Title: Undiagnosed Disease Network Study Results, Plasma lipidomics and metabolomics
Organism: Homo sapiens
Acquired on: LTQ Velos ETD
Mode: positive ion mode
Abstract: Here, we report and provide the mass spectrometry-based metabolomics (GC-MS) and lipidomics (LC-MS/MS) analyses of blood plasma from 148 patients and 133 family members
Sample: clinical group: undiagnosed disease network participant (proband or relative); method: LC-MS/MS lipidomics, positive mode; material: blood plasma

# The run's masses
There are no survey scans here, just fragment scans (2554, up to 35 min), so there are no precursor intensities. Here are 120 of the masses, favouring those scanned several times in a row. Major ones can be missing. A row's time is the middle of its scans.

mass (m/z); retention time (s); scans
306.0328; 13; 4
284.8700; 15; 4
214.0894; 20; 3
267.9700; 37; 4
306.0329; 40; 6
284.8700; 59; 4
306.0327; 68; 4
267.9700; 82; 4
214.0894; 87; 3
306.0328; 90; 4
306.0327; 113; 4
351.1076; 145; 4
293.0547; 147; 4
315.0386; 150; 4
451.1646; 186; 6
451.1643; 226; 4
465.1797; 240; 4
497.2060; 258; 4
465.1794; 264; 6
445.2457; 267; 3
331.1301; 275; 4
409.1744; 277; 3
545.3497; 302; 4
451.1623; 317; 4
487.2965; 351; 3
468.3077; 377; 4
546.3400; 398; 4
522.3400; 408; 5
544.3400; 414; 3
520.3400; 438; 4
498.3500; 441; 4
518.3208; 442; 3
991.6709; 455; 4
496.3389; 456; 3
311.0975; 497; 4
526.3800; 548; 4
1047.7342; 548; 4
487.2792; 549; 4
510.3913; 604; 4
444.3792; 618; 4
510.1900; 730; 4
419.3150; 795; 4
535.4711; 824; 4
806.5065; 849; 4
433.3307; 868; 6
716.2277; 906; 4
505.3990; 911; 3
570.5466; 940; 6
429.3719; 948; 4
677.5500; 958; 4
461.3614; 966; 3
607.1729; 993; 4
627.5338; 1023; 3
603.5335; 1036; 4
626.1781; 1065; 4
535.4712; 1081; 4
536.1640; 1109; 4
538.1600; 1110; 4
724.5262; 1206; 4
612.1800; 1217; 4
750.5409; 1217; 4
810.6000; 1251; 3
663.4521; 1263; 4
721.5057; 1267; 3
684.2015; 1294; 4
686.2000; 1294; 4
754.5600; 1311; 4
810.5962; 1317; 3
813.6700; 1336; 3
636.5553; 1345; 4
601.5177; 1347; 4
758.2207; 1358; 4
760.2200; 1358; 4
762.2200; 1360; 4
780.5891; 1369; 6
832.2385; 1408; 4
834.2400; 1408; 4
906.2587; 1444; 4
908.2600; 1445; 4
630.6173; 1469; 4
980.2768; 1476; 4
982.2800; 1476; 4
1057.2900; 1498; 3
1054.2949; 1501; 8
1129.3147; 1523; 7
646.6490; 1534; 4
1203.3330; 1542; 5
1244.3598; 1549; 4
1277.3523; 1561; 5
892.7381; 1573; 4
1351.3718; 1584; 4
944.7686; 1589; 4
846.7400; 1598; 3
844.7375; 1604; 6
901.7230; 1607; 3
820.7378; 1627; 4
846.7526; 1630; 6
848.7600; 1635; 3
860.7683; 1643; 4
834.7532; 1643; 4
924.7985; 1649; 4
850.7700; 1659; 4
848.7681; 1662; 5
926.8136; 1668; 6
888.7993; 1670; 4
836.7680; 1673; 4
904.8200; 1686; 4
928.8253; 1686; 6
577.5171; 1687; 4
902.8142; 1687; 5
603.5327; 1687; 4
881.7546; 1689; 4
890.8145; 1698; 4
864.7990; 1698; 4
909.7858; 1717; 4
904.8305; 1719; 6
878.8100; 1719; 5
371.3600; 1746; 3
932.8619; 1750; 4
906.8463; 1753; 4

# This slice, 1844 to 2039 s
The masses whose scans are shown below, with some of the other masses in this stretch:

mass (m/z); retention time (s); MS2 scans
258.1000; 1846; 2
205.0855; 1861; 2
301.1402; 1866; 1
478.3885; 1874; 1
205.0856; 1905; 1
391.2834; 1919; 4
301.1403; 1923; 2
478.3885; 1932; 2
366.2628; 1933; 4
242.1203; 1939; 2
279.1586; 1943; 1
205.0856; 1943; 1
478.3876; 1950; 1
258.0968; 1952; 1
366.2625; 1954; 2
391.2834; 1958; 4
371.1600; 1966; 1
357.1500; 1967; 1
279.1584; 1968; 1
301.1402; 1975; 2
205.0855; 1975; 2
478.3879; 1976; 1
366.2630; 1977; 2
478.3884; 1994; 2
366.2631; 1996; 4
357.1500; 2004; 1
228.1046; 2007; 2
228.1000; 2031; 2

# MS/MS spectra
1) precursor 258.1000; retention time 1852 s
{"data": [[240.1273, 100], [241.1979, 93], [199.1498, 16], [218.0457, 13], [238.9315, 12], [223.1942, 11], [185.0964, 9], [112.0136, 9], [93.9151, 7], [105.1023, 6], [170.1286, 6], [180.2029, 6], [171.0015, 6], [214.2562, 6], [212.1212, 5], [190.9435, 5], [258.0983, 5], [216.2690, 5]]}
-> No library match. No formula scored well. Fragments with one fitting formula: 170.1286 C8H16N3O+, 105.1023 C4H13N2O+.

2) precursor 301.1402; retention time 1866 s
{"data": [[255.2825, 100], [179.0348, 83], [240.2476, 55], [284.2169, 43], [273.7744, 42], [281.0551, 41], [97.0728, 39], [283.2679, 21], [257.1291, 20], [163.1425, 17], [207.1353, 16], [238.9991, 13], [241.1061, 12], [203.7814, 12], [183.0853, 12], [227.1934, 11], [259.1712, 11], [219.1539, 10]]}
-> Ion formula probably C16H22NaO4+. This scan alone may not settle the call.

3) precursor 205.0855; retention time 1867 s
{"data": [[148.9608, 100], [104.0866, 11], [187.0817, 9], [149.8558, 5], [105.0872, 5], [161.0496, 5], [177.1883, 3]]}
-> Ion formula probably C12H13O3+. This scan alone may not settle the call. Some main peaks are unassigned, so the spectrum may be mixed.

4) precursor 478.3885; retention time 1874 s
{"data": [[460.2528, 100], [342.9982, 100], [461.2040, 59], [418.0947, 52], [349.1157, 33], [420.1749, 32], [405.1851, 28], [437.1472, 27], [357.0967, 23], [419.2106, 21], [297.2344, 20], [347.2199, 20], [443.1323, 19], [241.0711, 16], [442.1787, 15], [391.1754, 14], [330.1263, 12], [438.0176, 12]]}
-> Ion formula probably C29H52NO4+. This scan alone may not settle the call. Some main peaks are unassigned, so the spectrum may be mixed.

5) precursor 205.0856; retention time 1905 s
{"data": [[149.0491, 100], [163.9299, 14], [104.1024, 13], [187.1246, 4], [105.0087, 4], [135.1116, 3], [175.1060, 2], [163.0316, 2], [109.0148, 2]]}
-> Composition C12H13O3+; not identified further. This scan alone may not settle the call. Some main peaks are unassigned, so the spectrum may be mixed.

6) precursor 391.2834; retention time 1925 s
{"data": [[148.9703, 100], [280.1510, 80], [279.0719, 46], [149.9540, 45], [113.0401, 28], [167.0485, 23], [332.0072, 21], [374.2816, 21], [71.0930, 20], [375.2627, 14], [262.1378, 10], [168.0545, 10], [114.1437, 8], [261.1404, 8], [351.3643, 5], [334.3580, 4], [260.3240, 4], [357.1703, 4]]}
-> Composition C24H39O4+; not identified further. This scan alone may not settle the call. Some main peaks are unassigned, so the spectrum may be mixed.

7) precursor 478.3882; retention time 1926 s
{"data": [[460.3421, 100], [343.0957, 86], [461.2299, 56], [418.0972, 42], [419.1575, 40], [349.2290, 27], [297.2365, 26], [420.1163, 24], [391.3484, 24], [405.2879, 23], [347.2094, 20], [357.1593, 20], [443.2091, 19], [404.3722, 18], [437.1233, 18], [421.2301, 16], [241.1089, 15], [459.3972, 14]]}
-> Ion formula probably C29H52NO4+. Some main peaks are unassigned, so the spectrum may be mixed.

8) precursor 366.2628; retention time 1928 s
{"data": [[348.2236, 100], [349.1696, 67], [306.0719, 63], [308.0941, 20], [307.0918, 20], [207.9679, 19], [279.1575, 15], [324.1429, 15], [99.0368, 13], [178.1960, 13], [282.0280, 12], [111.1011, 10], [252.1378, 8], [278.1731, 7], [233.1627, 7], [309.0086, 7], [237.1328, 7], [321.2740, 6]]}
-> Ion formula probably C21H36NO4+. This scan alone may not settle the call. Some main peaks are unassigned, so the spectrum may be mixed.

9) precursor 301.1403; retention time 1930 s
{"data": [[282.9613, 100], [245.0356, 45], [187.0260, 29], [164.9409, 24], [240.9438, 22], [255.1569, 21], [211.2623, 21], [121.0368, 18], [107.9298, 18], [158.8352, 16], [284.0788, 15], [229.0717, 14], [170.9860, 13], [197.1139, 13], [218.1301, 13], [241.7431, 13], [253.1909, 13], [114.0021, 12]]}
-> Ion formula probably C16H22NaO4+. This scan alone may not settle the call.

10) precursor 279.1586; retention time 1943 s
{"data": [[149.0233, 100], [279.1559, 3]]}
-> C16H23O4+; most likely C16H22O4 as [M+H]+. No structure assigned.
Structure candidates for C16H22O4 [M+H]+, most likely first: Dibutyl phthalate, CCCCOC(=O)c1ccccc1C(=O)OCCCC, p=27%; Diisobutyl phthalate, CC(C)COC(=O)c1ccccc1C(=O)OCC(C)C, p=6%; Octyl hydrogen phthalate, CCCCCCCCOC(=O)c1ccccc1C(=O)O, p=6%; not listed, p=61%
Peak assignments: 149.0233 = C8H5O3+; 279.1559 = C16H23O4+ precursor

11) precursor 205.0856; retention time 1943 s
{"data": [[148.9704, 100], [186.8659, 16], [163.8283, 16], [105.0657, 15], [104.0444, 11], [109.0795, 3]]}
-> Ion formula probably C12H13O3+. This scan alone may not settle the call. Some main peaks are unassigned, so the spectrum may be mixed.

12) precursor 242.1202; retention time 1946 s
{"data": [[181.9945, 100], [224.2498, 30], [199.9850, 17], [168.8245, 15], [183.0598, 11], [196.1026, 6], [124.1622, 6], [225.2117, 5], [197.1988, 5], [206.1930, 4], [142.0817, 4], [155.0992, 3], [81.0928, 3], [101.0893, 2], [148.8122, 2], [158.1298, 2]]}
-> Ion formula probably C12H20NO2S+. This scan alone may not settle the call. Some main peaks are unassigned, so the spectrum may be mixed.

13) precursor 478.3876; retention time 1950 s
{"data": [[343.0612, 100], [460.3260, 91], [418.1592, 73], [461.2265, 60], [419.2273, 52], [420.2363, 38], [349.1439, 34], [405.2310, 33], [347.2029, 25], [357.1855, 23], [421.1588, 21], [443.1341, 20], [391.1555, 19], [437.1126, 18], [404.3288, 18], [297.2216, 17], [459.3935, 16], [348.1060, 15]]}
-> Ion formula probably C29H52NO4+. This scan alone may not settle the call. Some main peaks are unassigned, so the spectrum may be mixed.

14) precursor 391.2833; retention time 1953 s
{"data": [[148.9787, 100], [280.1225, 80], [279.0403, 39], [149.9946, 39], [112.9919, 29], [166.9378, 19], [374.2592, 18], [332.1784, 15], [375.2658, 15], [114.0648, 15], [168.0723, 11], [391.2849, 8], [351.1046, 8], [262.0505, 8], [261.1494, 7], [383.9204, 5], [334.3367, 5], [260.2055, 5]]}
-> Ion formula probably C24H39O4+. This scan alone may not settle the call. Some main peaks are unassigned, so the spectrum may be mixed.

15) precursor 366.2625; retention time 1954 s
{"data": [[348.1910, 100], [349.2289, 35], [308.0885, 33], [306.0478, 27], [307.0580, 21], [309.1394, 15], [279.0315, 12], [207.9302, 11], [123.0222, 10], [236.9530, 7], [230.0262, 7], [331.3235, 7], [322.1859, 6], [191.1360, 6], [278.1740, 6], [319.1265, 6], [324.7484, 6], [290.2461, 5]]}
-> Ion formula probably C21H36NO4+. This scan alone may not settle the call. Some main peaks are unassigned, so the spectrum may be mixed.

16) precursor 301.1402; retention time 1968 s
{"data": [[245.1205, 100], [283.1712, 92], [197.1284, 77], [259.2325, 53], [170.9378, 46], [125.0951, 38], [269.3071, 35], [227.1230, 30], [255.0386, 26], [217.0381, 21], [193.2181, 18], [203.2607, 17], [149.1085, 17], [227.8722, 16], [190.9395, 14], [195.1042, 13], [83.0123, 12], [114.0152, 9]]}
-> Ion formula probably C16H22NaO4+. This scan alone may not settle the call.

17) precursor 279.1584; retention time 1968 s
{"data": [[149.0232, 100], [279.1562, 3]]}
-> C16H23O4+; most likely C16H22O4 as [M+H]+. No structure assigned.
Structure candidates for C16H22O4 [M+H]+, most likely first: Diisobutyl phthalate, CC(C)COC(=O)c1ccccc1C(=O)OCC(C)C, p=28%; Dibutyl phthalate, CCCCOC(=O)c1ccccc1C(=O)OCCCC, p=6%; Octyl hydrogen phthalate, CCCCCCCCOC(=O)c1ccccc1C(=O)O, p=6%; not listed, p=60%
Peak assignments: 149.0232 = C8H5O3+; 279.1562 = C16H23O4+ precursor

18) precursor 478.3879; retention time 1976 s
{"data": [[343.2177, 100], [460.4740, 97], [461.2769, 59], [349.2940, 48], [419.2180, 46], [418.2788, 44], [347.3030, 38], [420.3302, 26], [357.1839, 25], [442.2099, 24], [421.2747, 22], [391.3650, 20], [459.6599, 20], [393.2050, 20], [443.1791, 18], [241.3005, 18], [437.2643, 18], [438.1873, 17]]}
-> Ion formula probably C29H52NO4+. This scan alone may not settle the call. Some main peaks are unassigned, so the spectrum may be mixed.

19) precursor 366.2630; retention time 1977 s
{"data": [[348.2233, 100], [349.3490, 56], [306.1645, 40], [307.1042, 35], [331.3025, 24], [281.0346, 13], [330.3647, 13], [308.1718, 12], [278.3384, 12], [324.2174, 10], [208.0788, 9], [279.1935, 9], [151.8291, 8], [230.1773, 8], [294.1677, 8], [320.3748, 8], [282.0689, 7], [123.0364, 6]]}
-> Ion formula probably C21H36NO4+. This scan alone may not settle the call. Some main peaks are unassigned, so the spectrum may be mixed.

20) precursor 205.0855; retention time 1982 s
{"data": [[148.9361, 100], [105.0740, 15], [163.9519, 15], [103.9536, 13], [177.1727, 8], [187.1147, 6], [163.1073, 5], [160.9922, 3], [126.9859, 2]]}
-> Composition C12H13O3+; not identified further. This scan alone may not settle the call. Some main peaks are unassigned, so the spectrum may be mixed.

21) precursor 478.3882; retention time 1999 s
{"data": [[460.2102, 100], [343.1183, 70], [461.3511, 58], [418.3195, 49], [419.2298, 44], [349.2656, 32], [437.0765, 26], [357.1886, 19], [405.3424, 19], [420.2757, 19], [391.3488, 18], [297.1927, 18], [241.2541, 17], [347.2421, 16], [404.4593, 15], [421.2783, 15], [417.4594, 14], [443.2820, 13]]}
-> Ion formula probably C29H52NO4+. This scan alone may not settle the call. Some main peaks are unassigned, so the spectrum may be mixed.

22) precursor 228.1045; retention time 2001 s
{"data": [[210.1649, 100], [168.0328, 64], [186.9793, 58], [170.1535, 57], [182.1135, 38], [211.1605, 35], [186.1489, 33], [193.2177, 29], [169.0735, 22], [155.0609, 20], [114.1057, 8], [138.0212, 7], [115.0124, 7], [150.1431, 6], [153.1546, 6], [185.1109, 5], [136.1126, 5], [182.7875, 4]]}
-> Ion formula probably C11H18NO2S+. This scan alone may not settle the call. Some main peaks are unassigned, so the spectrum may be mixed.

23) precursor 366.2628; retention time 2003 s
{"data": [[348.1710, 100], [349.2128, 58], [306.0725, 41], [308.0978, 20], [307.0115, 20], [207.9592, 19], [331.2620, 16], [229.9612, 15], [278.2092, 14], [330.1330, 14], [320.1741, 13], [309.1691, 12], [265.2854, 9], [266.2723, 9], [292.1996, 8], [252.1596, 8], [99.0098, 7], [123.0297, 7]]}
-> Ion formula probably C21H36NO4+. Some main peaks are unassigned, so the spectrum may be mixed.

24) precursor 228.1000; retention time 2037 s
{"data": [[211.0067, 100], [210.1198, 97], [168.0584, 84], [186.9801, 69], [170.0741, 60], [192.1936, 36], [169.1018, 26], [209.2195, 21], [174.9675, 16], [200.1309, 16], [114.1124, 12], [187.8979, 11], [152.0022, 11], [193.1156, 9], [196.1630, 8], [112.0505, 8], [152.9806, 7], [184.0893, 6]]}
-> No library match. No formula scored well.

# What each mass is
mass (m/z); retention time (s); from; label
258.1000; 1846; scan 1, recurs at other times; unlabelled (perhaps background, or a peak's tail)
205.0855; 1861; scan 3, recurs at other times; tentatively C12H13O3+ (the spectrum may be mixed) (perhaps background, or a peak's tail)
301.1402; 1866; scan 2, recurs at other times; tentatively C16H22NaO4+ (perhaps background, or a peak's tail)
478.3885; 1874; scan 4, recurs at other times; tentatively C29H52NO4+ (the spectrum may be mixed) (perhaps background, or a peak's tail)
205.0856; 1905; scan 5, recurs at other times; probably C12H13O3+ (the spectrum may be mixed) (perhaps background, or a peak's tail)
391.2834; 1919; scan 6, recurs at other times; probably C24H39O4+ (the spectrum may be mixed) (perhaps background, or a peak's tail)
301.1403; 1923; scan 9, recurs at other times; tentatively C16H22NaO4+ (perhaps background, or a peak's tail)
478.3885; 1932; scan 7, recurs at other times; tentatively C29H52NO4+ (the spectrum may be mixed) (perhaps background, or a peak's tail)
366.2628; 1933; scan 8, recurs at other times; tentatively C21H36NO4+ (the spectrum may be mixed) (perhaps background, or a peak's tail)
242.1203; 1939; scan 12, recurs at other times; tentatively C12H20NO2S+ (the spectrum may be mixed) (perhaps background, or a peak's tail)
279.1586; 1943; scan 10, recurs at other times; probably C16H22O4 [M+H]+ (perhaps background, or a peak's tail)
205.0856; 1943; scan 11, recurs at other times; tentatively C12H13O3+ (the spectrum may be mixed) (perhaps background, or a peak's tail)
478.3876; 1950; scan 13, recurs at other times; tentatively C29H52NO4+ (the spectrum may be mixed) (perhaps background, or a peak's tail)
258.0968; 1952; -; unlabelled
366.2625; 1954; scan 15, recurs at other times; tentatively C21H36NO4+ (the spectrum may be mixed) (perhaps background, or a peak's tail)
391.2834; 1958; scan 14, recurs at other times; tentatively C24H39O4+ (the spectrum may be mixed) (perhaps background, or a peak's tail)
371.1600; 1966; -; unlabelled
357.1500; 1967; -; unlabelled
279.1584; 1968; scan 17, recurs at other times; probably C16H22O4 [M+H]+ (perhaps background, or a peak's tail)
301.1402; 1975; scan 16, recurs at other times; tentatively C16H22NaO4+ (perhaps background, or a peak's tail)
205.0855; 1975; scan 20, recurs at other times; probably C12H13O3+ (the spectrum may be mixed) (perhaps background, or a peak's tail)
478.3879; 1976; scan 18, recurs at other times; tentatively C29H52NO4+ (the spectrum may be mixed) (perhaps background, or a peak's tail)
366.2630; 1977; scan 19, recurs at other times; tentatively C21H36NO4+ (the spectrum may be mixed) (perhaps background, or a peak's tail)
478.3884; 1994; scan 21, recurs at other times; tentatively C29H52NO4+ (the spectrum may be mixed) (perhaps background, or a peak's tail)
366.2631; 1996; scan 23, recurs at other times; tentatively C21H36NO4+ (the spectrum may be mixed) (perhaps background, or a peak's tail)
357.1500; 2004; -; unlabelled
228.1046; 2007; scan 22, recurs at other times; tentatively C11H18NO2S+ (the spectrum may be mixed) (perhaps background, or a peak's tail)
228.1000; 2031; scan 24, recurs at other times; unlabelled (perhaps background, or a peak's tail)